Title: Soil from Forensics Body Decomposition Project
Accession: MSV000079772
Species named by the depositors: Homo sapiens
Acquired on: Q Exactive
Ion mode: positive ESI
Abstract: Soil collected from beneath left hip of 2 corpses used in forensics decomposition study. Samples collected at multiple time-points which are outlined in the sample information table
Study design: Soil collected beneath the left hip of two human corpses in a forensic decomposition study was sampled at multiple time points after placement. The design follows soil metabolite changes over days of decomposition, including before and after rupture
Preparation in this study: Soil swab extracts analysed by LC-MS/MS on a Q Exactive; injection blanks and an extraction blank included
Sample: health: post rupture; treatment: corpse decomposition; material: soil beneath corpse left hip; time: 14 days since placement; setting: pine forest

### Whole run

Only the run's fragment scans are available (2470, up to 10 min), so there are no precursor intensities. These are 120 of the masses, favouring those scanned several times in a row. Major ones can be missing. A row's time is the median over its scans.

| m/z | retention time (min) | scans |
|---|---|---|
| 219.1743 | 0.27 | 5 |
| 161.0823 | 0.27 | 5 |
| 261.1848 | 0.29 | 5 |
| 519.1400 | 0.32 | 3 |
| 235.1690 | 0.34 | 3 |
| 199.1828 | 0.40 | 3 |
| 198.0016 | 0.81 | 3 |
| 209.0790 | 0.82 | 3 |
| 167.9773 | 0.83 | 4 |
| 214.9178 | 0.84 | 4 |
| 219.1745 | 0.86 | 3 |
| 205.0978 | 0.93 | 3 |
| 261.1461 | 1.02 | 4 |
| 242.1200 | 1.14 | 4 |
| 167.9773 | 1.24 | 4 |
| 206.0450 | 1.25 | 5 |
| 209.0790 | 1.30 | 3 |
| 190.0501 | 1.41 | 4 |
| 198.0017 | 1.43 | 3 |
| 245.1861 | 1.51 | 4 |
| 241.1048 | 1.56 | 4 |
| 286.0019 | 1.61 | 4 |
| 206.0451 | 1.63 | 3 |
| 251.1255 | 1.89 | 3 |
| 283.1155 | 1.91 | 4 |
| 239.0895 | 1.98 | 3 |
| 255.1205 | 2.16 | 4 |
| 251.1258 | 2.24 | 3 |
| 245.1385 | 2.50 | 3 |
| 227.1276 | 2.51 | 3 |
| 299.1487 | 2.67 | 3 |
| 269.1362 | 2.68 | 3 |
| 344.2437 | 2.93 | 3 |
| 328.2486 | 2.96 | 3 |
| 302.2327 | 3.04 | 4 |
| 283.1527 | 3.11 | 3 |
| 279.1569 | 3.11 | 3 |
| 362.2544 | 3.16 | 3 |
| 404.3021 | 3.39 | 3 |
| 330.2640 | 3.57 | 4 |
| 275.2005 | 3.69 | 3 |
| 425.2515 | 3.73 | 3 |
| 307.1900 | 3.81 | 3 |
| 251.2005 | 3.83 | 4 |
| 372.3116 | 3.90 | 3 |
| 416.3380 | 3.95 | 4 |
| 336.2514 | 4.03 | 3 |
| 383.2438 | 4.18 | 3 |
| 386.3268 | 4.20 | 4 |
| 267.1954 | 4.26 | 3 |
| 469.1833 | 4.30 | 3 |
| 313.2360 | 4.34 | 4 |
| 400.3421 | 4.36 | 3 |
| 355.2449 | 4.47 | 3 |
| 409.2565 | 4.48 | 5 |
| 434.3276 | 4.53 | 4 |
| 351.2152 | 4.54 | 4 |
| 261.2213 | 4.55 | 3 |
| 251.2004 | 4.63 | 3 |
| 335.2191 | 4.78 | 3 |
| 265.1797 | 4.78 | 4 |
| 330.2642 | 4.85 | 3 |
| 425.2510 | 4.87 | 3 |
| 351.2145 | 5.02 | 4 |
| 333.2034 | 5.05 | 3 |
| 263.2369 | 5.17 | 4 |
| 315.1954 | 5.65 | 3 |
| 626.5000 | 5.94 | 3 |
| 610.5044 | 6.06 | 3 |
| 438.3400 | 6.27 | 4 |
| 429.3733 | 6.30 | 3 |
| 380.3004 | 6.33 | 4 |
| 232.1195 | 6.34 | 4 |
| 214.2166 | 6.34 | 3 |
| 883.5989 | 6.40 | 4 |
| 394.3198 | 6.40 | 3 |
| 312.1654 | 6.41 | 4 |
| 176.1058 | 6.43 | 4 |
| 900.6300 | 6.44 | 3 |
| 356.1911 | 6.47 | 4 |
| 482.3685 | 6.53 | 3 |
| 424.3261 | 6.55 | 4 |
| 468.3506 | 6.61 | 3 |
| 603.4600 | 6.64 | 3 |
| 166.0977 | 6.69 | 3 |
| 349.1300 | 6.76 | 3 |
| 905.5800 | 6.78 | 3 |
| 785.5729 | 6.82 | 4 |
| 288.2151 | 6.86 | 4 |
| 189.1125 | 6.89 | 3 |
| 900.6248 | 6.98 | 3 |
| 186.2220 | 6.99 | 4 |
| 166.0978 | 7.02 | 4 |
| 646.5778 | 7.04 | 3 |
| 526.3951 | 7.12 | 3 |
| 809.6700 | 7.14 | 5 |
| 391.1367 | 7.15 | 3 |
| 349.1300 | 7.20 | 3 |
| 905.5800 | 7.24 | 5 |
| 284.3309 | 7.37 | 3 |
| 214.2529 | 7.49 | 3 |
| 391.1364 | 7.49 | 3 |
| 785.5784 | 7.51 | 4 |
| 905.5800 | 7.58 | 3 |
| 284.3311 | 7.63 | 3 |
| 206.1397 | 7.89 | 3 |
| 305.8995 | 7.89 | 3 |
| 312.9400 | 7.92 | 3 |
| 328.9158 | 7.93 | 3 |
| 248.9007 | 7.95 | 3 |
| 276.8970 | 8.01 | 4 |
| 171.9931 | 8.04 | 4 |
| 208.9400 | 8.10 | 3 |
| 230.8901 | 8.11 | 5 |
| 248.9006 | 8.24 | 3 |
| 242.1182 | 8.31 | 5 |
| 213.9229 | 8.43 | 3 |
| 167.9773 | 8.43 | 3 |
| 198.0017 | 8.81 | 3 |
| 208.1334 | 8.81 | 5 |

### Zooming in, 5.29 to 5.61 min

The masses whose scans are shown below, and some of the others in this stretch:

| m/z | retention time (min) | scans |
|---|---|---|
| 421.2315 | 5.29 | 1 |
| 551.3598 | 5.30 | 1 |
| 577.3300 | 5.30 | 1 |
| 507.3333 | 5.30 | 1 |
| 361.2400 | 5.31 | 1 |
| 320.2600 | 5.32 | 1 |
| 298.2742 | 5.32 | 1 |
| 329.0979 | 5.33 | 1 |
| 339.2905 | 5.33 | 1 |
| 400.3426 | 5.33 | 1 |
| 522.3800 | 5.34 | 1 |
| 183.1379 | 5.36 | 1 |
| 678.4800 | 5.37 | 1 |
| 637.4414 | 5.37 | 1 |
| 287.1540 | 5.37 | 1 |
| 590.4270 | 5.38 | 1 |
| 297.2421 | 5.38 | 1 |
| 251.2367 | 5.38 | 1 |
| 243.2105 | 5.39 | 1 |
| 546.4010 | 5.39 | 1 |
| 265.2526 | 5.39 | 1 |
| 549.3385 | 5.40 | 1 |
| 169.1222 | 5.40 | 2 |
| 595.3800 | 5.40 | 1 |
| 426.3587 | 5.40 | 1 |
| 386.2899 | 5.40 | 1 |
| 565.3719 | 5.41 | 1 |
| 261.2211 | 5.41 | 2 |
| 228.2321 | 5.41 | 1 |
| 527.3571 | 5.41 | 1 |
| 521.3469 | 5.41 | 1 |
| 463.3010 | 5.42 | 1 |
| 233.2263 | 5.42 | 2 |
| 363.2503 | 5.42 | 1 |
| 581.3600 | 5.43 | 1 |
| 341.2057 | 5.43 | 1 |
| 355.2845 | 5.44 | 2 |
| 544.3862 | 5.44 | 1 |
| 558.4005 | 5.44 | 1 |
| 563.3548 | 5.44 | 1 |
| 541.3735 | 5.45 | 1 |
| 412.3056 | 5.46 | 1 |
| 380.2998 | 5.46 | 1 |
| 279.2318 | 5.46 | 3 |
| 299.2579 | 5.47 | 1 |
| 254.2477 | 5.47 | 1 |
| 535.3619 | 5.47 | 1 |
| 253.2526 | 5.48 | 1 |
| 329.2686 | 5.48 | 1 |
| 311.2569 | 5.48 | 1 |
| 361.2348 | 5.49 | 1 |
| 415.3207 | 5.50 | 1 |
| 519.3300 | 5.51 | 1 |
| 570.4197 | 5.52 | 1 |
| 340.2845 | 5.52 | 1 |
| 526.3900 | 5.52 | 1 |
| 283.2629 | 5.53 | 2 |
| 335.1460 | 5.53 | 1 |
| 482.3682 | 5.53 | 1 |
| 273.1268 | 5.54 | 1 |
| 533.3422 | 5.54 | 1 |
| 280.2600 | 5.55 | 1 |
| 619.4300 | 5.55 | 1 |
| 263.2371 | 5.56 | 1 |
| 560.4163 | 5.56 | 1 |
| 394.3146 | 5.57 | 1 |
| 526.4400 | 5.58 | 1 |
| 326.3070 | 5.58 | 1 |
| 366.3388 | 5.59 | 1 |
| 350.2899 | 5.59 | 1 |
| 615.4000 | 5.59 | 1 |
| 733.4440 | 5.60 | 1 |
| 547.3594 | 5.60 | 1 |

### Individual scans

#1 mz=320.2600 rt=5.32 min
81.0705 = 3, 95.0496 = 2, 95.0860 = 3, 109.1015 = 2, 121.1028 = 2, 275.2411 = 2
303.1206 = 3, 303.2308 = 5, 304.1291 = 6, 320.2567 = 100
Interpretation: Small ions: 109.1015 C8H13+, 95.0860 C7H11+, 81.0705 C6H9+.

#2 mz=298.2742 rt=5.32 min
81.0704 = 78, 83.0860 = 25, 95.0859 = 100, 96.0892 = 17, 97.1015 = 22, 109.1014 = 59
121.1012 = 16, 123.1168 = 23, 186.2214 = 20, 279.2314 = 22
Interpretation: The ion is C18H36NO2+. Estimated probability 1.00.
Peaks: 186.2214 C12H28N+ (C6H8O2 lost); 123.1168 C9H15+ (C9H21NO2 lost); 109.1014 C8H13+ (C10H23NO2 lost); 97.1015 C7H13+; 95.0859 C7H11+; 83.0860 C6H11+; 81.0704 C6H9+

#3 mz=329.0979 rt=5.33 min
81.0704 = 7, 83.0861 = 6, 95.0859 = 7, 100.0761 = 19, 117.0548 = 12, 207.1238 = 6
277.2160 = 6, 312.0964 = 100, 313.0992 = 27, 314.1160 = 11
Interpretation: Small ions: 117.0548 C5H9O3+, 95.0859 C7H11+, 83.0861 C6H11+, 81.0704 C6H9+. Tentative formulas, best first: C13H17N2O8+ 0.31.

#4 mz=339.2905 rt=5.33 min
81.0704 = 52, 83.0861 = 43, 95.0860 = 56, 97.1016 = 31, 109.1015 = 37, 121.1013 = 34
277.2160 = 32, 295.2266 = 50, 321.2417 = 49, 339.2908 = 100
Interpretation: Tentative composition C21H39O3+. Estimated probability 0.75.
Peaks: 339.2908 C21H39O3+ precursor; 295.2266 C18H31O3+ (C3H8 lost); 277.2160 C18H29O2+; 109.1015 C8H13+; 97.1016 C7H13+; 95.0860 C7H11+; 83.0861 C6H11+; 81.0704 C6H9+

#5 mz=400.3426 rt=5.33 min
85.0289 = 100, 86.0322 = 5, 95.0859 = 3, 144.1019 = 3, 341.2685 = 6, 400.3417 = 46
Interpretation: The ion is C23H46NO4+. Estimated probability 1.00. Likely class: Fatty Acyls.
Peaks: 400.3417 C23H46NO4+ precursor; 341.2685 C20H37O4+ (C3H9N lost); 85.0289 C4H5O2+

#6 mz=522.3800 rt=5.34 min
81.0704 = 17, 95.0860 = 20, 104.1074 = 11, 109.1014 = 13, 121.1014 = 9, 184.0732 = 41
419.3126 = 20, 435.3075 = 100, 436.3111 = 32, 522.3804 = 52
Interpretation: Small ions: 109.1014 C8H13+, 104.1074 C5H14NO+, 95.0860 C7H11+, 81.0704 C6H9+.

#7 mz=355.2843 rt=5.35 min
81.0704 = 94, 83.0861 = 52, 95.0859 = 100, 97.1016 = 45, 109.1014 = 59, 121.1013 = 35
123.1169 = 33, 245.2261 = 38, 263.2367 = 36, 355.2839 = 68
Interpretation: Ion C21H39O4+, likely [M+H]+ of C21H38O4; structure open. Estimated probability 0.94.
Peaks: 355.2839 C21H39O4+ precursor; 263.2367 C18H31O+ (C3H8O3 lost); 245.2261 C18H29+; 123.1169 C9H15+; 109.1014 C8H13+; 97.1016 C7H13+; 95.0859 C7H11+; 83.0861 C6H11+; 81.0704 C6H9+

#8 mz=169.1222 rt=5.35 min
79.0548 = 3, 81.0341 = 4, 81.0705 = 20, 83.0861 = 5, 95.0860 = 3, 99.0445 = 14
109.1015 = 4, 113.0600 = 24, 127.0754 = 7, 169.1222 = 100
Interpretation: The ion is C10H17O2+. Estimated probability 1.00.
Peaks: 169.1222 C10H17O2+ precursor; 127.0754 C7H11O2+ (C3H6 lost); 113.0600 C6H9O2+ (C4H8 lost); 109.1015 C8H13+ (C2H4O2 lost); 99.0445 C5H7O2+ (C5H10 lost); 95.0860 C7H11+ (C3H6O2 lost); 83.0861 C6H11+ (C4H6O2 lost); 81.0705 C6H9+ (C4H8O2 lost); 81.0341 C5H5O+ (C5H12O lost); 79.0548 C6H7+ (C4H10O2 lost)

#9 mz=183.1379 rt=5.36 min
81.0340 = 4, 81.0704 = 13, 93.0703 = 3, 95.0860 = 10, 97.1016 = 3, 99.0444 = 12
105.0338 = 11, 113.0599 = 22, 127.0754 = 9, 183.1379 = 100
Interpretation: The ion is C11H19O2+. Estimated probability 1.00.
Peaks: 183.1379 C11H19O2+ precursor; 127.0754 C7H11O2+ (C4H8 lost); 113.0599 C6H9O2+ (C5H10 lost); 99.0444 C5H7O2+ (C6H12 lost); 97.1016 C7H13+ (C4H6O2 lost); 95.0860 C7H11+ (C4H8O2 lost); 93.0703 C7H9+ (C4H10O2 lost); 81.0704 C6H9+ (C5H10O2 lost); 81.0340 C5H5O+ (C6H14O lost)

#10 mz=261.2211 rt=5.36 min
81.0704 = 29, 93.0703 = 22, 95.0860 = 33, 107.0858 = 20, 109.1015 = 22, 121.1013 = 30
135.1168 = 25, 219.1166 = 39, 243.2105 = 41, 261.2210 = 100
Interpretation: The ion is C18H29O+. Estimated probability 1.00.
Peaks: 261.2210 C18H29O+ precursor; 243.2105 C18H27+ (H2O lost); 109.1015 C8H13+ (C10H16O lost); 107.0858 C8H11+ (C10H18O lost); 95.0860 C7H11+ (C11H18O lost); 93.0703 C7H9+ (C11H20O lost); 81.0704 C6H9+ (C12H20O lost)

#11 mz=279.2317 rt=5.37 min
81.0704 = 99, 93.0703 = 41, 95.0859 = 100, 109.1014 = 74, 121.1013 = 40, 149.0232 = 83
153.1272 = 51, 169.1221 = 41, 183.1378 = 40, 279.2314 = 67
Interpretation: The ion is C18H31O2+. Estimated probability 1.00. Likely class: Fatty Acyls.
Peaks: 279.2314 C18H31O2+ precursor; 183.1378 C11H19O2+ (C7H12 lost); 169.1221 C10H17O2+ (C8H14 lost); 153.1272 C10H17O+ (C8H14O lost); 109.1014 C8H13+ (C10H18O2 lost); 95.0859 C7H11+ (C11H20O2 lost); 93.0703 C7H9+ (C11H22O2 lost); 81.0704 C6H9+ (C12H22O2 lost)

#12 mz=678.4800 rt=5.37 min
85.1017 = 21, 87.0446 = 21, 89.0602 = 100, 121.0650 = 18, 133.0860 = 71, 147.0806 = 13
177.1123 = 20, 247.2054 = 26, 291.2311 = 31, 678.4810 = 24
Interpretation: [M+NH4]+ of C35H64O11; a weak lead is CCCCCCCCCc1ccc(OCCOCCOCCOCCOCCOCCOCCOCCOCCOCCO)cc1 or something close to it. Estimated probability 0.52.
Structure candidates for C35H64O11 [M+NH4]+, most likely first: CCCCCCCCCc1ccc(OCCOCCOCCOCCOCCOCCOCCOCCOCCOCCO)cc1: 17%; CCCCCCC(C)(C)c1ccc(OCCOCCOCCOCCOCCOCCOCCOCCOCCOCCO)cc1: 14%; CC(C)CC(C)CC(C)c1ccc(OCCOCCOCCOCCOCCOCCOCCOCCOCCOCCO)cc1: 6%; something else: 63%
Peaks: 678.4810 C35H68NO11+ precursor; 291.2311 C19H31O2+; 247.2054 C17H27O+; 177.1123 C8H17O4+; 147.0806 C10H11O+; 121.0650 C8H9O+; 89.0602 C4H9O2+; 87.0446 C4H7O2+; 85.1017 C6H13+

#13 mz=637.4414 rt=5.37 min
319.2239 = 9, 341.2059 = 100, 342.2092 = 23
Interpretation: Tentative formulas, best first: C35H61N2O8+ 0.10.

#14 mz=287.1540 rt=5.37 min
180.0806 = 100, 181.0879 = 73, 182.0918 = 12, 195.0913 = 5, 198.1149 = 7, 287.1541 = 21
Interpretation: Ion C20H19N2+, likely [M+H]+ of C20H18N2; structure open. Estimated probability 0.72.
Peaks: 287.1541 C20H19N2+ precursor; 195.0913 C13H11N2+ (C7H8 lost); 181.0879 C13H11N+•; 180.0806 C13H10N+ (C7H9N lost)

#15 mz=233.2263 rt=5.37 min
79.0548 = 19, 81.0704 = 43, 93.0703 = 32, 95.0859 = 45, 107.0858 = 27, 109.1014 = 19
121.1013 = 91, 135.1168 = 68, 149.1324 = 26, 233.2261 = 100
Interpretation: The ion is C17H29+. Estimated probability 1.00.
Structure candidates for C17H30O [M+H-H2O]+, most likely first: heptadeca-7,9,12-trien-6-ol, CCCCC=CCC=CC=CC(O)CCCCC: 10%; C=CCCCCCC(O)C=CC=CCCCCC (in silico): 4%; something else: 86%
Peaks: 233.2261 C17H29+ precursor; 149.1324 C11H17+ (C6H12 lost); 109.1014 C8H13+ (C9H16 lost); 107.0858 C8H11+ (C9H18 lost); 95.0859 C7H11+ (C10H18 lost); 93.0703 C7H9+ (C10H20 lost); 81.0704 C6H9+ (C11H20 lost); 79.0548 C6H7+ (C11H22 lost)

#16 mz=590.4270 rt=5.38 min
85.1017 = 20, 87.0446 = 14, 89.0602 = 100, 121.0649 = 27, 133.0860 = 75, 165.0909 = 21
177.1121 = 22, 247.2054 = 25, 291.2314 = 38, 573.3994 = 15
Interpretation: [M+NH4]+ of C31H56O9; a weak lead is CCCCCCCCCc1ccc(OCCOCCOCCOCCOCCOCCOCCOCCO)cc1 or something close to it. Estimated probability 0.52. Likely class: Phenol ethers.
Structure candidates for C31H56O9 [M+NH4]+, most likely first: CCCCCCCCCc1ccc(OCCOCCOCCOCCOCCOCCOCCOCCO)cc1: 30%; CCCCCCC(C)(C)c1ccc(OCCOCCOCCOCCOCCOCCOCCOCCO)cc1: 20%; something else: 50%
Peaks: 573.3994 C31H57O9+ (NH3 lost); 291.2314 C19H31O2+; 247.2054 C17H27O+; 165.0909 C10H13O2+; 121.0649 C8H9O+; 87.0446 C4H7O2+; 85.1017 C6H13+

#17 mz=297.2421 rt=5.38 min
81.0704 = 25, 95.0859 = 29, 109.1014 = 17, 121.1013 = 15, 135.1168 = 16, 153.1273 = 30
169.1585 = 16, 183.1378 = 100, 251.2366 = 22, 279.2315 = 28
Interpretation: The ion is C18H33O3+. Estimated probability 1.00.
Peaks: 279.2315 C18H31O2+ (H2O lost); 251.2366 C17H31O+ (CH2O2 lost); 183.1378 C11H19O2+ (C7H14O lost); 169.1585 C11H21O+ (C7H12O2 lost); 153.1273 C10H17O+ (C8H16O2 lost); 109.1014 C8H13+ (C10H20O3 lost); 95.0859 C7H11+; 81.0704 C6H9+

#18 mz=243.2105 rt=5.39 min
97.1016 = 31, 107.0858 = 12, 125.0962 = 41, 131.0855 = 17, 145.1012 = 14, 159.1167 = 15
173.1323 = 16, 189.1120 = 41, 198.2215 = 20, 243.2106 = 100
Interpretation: Tentative composition C18H27+. Estimated probability 0.69.
Structure candidates for C18H26 [M+H]+, most likely first: octadeca-8,10-dien-6,12-diyne, CCCCCC#CC=CC=CC#CCCCCC: 10%; something else: 90%
Peaks: 243.2106 C18H27+ precursor; 173.1323 C13H17+ (C5H10 lost); 159.1167 C12H15+ (C6H12 lost); 145.1012 C11H13+ (C7H14 lost); 131.0855 C10H11+ (C8H16 lost); 107.0858 C8H11+ (C10H16 lost); 97.1016 C7H13+ (C11H14 lost)

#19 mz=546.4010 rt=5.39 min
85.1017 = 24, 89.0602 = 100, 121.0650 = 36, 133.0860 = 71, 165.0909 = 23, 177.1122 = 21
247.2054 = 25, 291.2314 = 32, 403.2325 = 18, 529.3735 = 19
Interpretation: [M+NH4]+ of C29H52O8; a weak lead is CCCCCCCCCc1ccc(OCCOCCOCCOCCOCCOCCOCCO)cc1 or something close to it. Estimated probability 0.52. Likely class: Benzene and substituted derivatives.
Structure candidates for C29H52O8 [M+NH4]+, most likely first: CCCCCCCCCc1ccc(OCCOCCOCCOCCOCCOCCOCCO)cc1: 22%; CCCCCCC(C)(C)c1ccc(OCCOCCOCCOCCOCCOCCOCCO)cc1: 18%; something else: 60%
Peaks: 529.3735 C29H53O8+ (NH3 lost); 403.2325 C20H35O8+ (C9H21N lost); 291.2314 C19H31O2+; 247.2054 C17H27O+; 165.0909 C10H13O2+; 121.0650 C8H9O+; 85.1017 C6H13+

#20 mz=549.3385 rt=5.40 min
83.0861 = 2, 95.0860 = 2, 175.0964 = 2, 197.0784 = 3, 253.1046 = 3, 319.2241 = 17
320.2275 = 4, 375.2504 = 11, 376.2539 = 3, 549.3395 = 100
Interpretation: Tentative composition C29H50NaO8+. Another ion of the same compound would help confirm this. Estimated probability 0.75.
Peaks: 549.3395 C29H50NaO8+ precursor; 375.2504 C21H36NaO4+ (C8H14O4 lost); 319.2241 C18H32NaO3+; 253.1046 C11H18NaO5+; 197.0784 C8H14NaO4+; 175.0964 C8H15O4+; 95.0860 C7H11+; 83.0861 C6H11+

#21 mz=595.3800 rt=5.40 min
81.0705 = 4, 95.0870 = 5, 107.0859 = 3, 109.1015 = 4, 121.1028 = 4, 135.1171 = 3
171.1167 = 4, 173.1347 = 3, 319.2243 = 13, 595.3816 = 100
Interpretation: Appears at about the same time as scan 16, and the two masses fit one molecule, C31H56O9, as [M+NH4]+ there and [M+Na]+ here. [M+Na]+ of C31H56O9; a weak lead is CCCCCCCCCc1ccc(OCCOCCOCCOCCOCCOCCOCCOCCO)cc1 or something close to it. Estimated probability 0.51. Likely class: Phenol ethers. Another ion of the same compound would help confirm this.
Peaks: 595.3816 C31H56NaO9+ precursor; 319.2243 C18H32NaO3+; 171.1167 C13H15+; 109.1015 C8H13+; 107.0859 C8H11+; 81.0705 C6H9+

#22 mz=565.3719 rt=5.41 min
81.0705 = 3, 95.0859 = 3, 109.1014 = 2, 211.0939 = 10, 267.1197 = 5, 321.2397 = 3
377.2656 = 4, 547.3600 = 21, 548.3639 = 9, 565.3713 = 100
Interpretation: Tentative composition C30H54NaO8+. Estimated probability 0.70.
Peaks: 565.3713 C30H54NaO8+ precursor; 547.3600 C30H52NaO7+ (H2O lost); 377.2656 C21H38NaO4+ (C9H16O4 lost); 321.2397 C18H34NaO3+; 267.1197 C12H20NaO5+; 211.0939 C9H16NaO4+; 109.1014 C8H13+; 95.0859 C7H11+; 81.0705 C6H9+

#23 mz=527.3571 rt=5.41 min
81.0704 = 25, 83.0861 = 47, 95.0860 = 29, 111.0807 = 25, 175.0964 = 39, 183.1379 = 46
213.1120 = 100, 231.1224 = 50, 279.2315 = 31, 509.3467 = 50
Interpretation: Tentative composition C29H51O8+. Estimated probability 0.76.
Peaks: 509.3467 C29H49O7+ (H2O lost); 279.2315 C18H31O2+; 231.1224 C11H19O5+; 213.1120 C11H17O4+; 183.1379 C11H19O2+; 175.0964 C8H15O4+; 111.0807 C7H11O+; 95.0860 C7H11+; 83.0861 C6H11+; 81.0704 C6H9+

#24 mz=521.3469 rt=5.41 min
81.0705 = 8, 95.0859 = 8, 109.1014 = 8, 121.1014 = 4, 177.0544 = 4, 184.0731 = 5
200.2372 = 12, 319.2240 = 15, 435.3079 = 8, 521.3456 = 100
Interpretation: Small ions: 109.1014 C8H13+, 95.0859 C7H11+, 81.0705 C6H9+.

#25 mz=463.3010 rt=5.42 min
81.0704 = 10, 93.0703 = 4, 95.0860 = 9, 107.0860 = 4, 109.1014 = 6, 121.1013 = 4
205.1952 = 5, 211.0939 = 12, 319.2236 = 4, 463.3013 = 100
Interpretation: Small ions: 109.1014 C8H13+, 107.0860 C8H11+, 95.0860 C7H11+, 93.0703 C7H9+, 81.0704 C6H9+. Tentative formulas, best first: C22H43N2O8+ 0.15.

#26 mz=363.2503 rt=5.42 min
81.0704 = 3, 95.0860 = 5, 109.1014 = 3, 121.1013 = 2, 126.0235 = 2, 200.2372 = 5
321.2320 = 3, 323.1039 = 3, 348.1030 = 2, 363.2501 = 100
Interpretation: Small ions: 109.1014 C8H13+, 95.0860 C7H11+, 81.0704 C6H9+.

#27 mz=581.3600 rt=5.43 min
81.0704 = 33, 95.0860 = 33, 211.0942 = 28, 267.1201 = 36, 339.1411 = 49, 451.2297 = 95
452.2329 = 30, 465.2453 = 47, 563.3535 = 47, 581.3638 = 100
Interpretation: Small ions: 95.0860 C7H11+, 81.0704 C6H9+.

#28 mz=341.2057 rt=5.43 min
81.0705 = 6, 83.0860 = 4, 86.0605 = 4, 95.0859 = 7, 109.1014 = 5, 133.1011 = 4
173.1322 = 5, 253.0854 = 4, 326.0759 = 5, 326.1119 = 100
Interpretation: Small ions: 95.0859 C7H11+, 81.0705 C6H9+.

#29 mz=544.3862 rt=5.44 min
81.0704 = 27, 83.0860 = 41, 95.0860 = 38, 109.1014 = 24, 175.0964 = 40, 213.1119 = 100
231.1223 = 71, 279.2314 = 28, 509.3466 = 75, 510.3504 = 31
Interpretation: Small ions: 109.1014 C8H13+, 95.0860 C7H11+, 83.0860 C6H11+, 81.0704 C6H9+. Tentative formulas, best first: C29H54NO8+ 0.28.

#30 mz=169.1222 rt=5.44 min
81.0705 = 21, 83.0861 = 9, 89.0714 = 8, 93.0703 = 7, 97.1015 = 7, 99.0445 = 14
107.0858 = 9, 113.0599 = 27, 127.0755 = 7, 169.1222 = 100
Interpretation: Ion C10H17O2+, likely [M+H]+ of C10H16O2; structure open. Estimated probability 0.97.
Peaks: 169.1222 C10H17O2+ precursor; 127.0755 C7H11O2+ (C3H6 lost); 113.0599 C6H9O2+ (C4H8 lost); 107.0858 C8H11+ (C2H6O2 lost); 99.0445 C5H7O2+ (C5H10 lost); 97.1015 C7H13+ (C3H4O2 lost); 93.0703 C7H9+ (C3H8O2 lost); 83.0861 C6H11+ (C4H6O2 lost); 81.0705 C6H9+ (C4H8O2 lost)

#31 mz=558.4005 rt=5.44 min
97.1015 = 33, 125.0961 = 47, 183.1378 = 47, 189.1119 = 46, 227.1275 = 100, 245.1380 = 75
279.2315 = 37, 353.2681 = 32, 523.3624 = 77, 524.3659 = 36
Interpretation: Tentative composition C30H56NO8+.
Peaks: 523.3624 C30H51O7+ (H2O + NH3 lost); 353.2681 C21H37O4+; 279.2315 C18H31O2+; 245.1380 C12H21O5+; 227.1275 C12H19O4+; 189.1119 C9H17O4+; 183.1378 C11H19O2+; 125.0961 C8H13O+; 97.1015 C7H13+

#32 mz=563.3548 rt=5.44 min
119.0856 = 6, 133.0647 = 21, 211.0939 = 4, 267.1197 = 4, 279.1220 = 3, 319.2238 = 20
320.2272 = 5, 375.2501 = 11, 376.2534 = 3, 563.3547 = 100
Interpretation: Tentative composition C30H52NaO8+.
Peaks: 563.3547 C30H52NaO8+ precursor; 375.2501 C21H36NaO4+ (C9H16O4 lost); 319.2238 C18H32NaO3+; 267.1197 C12H20NaO5+; 211.0939 C9H16NaO4+; 133.0647 C9H9O+; 119.0856 C9H11+

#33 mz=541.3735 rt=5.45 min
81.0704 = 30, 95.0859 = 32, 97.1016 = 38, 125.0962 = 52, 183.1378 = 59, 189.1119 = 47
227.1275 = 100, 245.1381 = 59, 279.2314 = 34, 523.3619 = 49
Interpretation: Tentative composition C30H53O8+. Estimated probability 0.56.
Peaks: 523.3619 C30H51O7+ (H2O lost); 279.2314 C18H31O2+; 245.1381 C12H21O5+; 227.1275 C12H19O4+; 189.1119 C9H17O4+; 183.1378 C11H19O2+; 125.0962 C8H13O+; 97.1016 C7H13+; 95.0859 C7H11+; 81.0704 C6H9+

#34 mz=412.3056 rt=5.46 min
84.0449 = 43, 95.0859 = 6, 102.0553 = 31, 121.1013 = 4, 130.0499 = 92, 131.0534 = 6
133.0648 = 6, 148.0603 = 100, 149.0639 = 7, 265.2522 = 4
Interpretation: Tentatively the lipid FA 18:1 amide of glutamic acid (C23H41NO5, [M+H]+). Estimated probability 0.52.
Peaks: 265.2522 C18H33O+ (C5H9NO4 lost); 148.0603 C5H10NO4+; 133.0648 C9H9O+; 130.0499 C5H8NO3+; 102.0553 C4H8NO2+; 95.0859 C7H11+; 84.0449 C4H6NO+

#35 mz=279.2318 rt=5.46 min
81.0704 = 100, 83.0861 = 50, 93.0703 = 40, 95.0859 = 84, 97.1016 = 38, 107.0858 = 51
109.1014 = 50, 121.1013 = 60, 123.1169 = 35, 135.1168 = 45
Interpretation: The ion is C18H31O2+. Estimated probability 1.00. Likely class: Fatty Acyls.
Peaks: 123.1169 C9H15+ (C9H16O2 lost); 109.1014 C8H13+ (C10H18O2 lost); 107.0858 C8H11+ (C10H20O2 lost); 97.1016 C7H13+ (C11H18O2 lost); 95.0859 C7H11+ (C11H20O2 lost); 93.0703 C7H9+ (C11H22O2 lost); 83.0861 C6H11+ (C12H20O2 lost); 81.0704 C6H9+ (C12H22O2 lost)

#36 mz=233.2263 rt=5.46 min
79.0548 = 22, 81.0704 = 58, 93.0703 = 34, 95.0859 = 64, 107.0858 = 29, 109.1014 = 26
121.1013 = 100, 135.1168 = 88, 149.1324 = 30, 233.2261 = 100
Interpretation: The ion is C17H29+. Estimated probability 1.00.
Structure candidates for C17H30O [M+H-H2O]+, most likely first: heptadeca-7,9,12-trien-6-ol, CCCCC=CCC=CC=CC(O)CCCCC: 10%; C=CCCCCCC(O)C=CC=CCCCCC (in silico): 4%; something else: 86%
Peaks: 233.2261 C17H29+ precursor; 149.1324 C11H17+ (C6H12 lost); 109.1014 C8H13+ (C9H16 lost); 107.0858 C8H11+ (C9H18 lost); 95.0859 C7H11+ (C10H18 lost); 93.0703 C7H9+ (C10H20 lost); 81.0704 C6H9+ (C11H20 lost); 79.0548 C6H7+ (C11H22 lost)

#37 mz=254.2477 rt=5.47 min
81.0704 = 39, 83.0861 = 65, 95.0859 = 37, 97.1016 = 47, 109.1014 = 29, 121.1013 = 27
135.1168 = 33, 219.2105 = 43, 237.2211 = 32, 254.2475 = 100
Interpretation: Ion C16H32NO+, likely [M+H]+ of C16H31NO; structure open. Estimated probability 0.72. Likely class: Fatty Acyls.
Peaks: 254.2475 C16H32NO+ precursor; 237.2211 C16H29O+ (NH3 lost); 219.2105 C16H27+ (H2O + NH3 lost); 109.1014 C8H13+ (C8H19NO lost); 97.1016 C7H13+ (C9H19NO lost); 95.0859 C7H11+ (C9H21NO lost); 83.0861 C6H11+ (C10H21NO lost); 81.0704 C6H9+ (C10H23NO lost)

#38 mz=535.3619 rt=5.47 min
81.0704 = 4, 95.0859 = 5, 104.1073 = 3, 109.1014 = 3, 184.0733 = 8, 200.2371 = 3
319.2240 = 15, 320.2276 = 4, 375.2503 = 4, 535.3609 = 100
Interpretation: Small ions: 109.1014 C8H13+, 104.1073 C5H14NO+, 95.0859 C7H11+, 81.0704 C6H9+. Often a marker: 104.1073 (choline); isomers are possible.

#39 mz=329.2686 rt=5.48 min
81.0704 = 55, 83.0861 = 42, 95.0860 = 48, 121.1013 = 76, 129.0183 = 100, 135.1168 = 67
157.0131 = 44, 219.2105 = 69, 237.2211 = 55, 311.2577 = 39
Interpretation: The ion is C19H37O4+. Estimated probability 1.00. Likely class: Glycerolipids.
Peaks: 311.2577 C19H35O3+ (H2O lost); 237.2211 C16H29O+ (C3H8O3 lost); 219.2105 C16H27+; 95.0860 C7H11+; 83.0861 C6H11+; 81.0704 C6H9+

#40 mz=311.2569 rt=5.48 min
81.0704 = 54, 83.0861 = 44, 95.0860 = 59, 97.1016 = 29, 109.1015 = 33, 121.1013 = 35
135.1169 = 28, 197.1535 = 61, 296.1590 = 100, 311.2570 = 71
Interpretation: Tentative composition C19H35O3+. Estimated probability 0.53.
Peaks: 311.2570 C19H35O3+ precursor; 197.1535 C12H21O2+ (C7H14O lost); 109.1015 C8H13+; 97.1016 C7H13+; 95.0860 C7H11+; 83.0861 C6H11+; 81.0704 C6H9+

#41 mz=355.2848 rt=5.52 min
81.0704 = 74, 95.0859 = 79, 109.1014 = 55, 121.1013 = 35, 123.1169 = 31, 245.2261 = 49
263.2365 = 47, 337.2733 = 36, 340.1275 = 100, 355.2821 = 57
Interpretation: Mass differences fit H2O to 337.2733. Small ions: 123.1169 C9H15+, 109.1014 C8H13+, 95.0859 C7H11+, 81.0704 C6H9+.

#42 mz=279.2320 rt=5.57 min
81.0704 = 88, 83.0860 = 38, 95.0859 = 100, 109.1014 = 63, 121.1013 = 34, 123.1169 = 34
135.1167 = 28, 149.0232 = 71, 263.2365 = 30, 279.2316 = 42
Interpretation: The ion is C18H31O2+. Estimated probability 1.00. Likely class: Fatty Acyls.
Peaks: 279.2316 C18H31O2+ precursor; 123.1169 C9H15+ (C9H16O2 lost); 109.1014 C8H13+ (C10H18O2 lost); 95.0859 C7H11+ (C11H20O2 lost); 83.0860 C6H11+ (C12H20O2 lost); 81.0704 C6H9+ (C12H22O2 lost)

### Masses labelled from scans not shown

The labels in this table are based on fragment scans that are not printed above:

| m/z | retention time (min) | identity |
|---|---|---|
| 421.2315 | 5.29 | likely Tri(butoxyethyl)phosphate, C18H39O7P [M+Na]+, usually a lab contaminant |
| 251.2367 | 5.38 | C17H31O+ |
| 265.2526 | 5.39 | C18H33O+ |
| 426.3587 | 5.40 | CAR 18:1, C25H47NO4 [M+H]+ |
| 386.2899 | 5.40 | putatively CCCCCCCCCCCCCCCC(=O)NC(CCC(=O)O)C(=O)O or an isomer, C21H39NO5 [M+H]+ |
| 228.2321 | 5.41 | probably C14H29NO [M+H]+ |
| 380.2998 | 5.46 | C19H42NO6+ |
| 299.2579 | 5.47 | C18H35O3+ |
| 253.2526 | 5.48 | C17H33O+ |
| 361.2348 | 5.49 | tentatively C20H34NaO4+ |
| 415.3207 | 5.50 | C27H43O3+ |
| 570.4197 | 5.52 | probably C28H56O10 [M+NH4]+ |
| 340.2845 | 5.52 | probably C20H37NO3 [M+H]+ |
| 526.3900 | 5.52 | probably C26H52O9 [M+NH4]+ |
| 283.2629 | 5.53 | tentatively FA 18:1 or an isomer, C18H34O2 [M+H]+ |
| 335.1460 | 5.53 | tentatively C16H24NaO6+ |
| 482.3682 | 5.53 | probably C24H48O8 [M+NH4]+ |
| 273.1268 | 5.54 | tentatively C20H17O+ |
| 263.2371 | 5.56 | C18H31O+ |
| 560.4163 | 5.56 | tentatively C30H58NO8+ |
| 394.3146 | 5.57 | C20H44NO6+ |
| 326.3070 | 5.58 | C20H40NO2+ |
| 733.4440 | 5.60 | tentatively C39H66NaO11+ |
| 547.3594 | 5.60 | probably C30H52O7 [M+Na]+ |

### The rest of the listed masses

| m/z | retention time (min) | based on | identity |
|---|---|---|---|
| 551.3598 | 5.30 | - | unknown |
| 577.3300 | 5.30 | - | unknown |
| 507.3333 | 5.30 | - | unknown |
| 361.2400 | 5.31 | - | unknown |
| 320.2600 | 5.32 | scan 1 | unknown |
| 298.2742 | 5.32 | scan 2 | C18H36NO2+ |
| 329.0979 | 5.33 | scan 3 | unknown |
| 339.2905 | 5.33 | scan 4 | tentatively C21H39O3+ |
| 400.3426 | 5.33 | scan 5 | C23H46NO4+ |
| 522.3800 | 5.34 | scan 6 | unknown |
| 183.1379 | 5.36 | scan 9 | C11H19O2+ |
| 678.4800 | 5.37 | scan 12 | tentatively CCCCCCCCCc1ccc(OCCOCCOCCOCCOCCOCCOCCOCCOCCOCCO)cc1 or an isomer, C35H64O11 [M+NH4]+, usually a lab contaminant |
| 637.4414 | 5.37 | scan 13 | unknown |
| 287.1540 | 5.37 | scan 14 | probably C20H18N2 [M+H]+ |
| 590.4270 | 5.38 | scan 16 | tentatively CCCCCCCCCc1ccc(OCCOCCOCCOCCOCCOCCOCCOCCO)cc1 or an isomer, C31H56O9 [M+NH4]+, usually a lab contaminant |
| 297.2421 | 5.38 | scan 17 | C18H33O3+ |
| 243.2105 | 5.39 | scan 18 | tentatively C18H27+ |
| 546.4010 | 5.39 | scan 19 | tentatively CCCCCCCCCc1ccc(OCCOCCOCCOCCOCCOCCOCCO)cc1 or an isomer, C29H52O8 [M+NH4]+, usually a lab contaminant |
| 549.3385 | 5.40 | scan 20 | tentatively C29H50NaO8+ |
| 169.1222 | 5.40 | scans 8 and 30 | probably C10H16O2 [M+H]+ |
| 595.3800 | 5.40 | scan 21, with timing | probably [M+Na]+ of the molecule that gives 590.4270 (tentatively CCCCCCCCCc1ccc(OCCOCCOCCOCCOCCOCCOCCOCCO)cc1 or an isomer), usually a lab contaminant |
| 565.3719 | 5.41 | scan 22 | tentatively C30H54NaO8+ |
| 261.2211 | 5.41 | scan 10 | C18H29O+ |
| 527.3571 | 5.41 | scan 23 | tentatively C29H51O8+ |
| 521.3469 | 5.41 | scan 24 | unknown |
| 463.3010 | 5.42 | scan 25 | unknown |
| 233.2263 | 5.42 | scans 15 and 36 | C17H29+ |
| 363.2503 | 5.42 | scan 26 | unknown |
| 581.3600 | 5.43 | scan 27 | unknown |
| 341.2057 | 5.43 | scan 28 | unknown |
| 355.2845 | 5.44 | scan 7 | probably C21H38O4 [M+H]+ |
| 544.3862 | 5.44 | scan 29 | unknown |
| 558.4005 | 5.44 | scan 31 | tentatively C30H56NO8+ |
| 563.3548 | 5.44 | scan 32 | tentatively C30H52NaO8+ |
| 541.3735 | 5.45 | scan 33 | tentatively C30H53O8+ |
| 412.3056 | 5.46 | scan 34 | tentatively FA 18:1 amide of glutamic acid, C23H41NO5 [M+H]+ |
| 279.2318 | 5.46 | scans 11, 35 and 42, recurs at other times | C18H31O2+ (perhaps background, or a peak's tail) |
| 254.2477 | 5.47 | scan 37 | probably C16H31NO [M+H]+ |
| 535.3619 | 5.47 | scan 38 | unknown |
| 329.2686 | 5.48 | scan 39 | C19H37O4+ |
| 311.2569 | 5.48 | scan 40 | tentatively C19H35O3+ |
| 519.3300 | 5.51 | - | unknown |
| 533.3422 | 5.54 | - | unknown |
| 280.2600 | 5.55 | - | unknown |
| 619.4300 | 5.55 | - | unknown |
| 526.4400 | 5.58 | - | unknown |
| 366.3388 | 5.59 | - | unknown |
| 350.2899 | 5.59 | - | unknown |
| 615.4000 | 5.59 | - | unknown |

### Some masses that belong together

- At 5.38 min, 2 masses probably come from one molecule, tentatively CCCCCCCCCc1ccc(OCCOCCOCCOCCOCCOCCOCCOCCO)cc1 or an isomer (C31H56O9), usually a lab contaminant: 590.4270 [M+NH4]+ and 595.3800 [M+Na]+.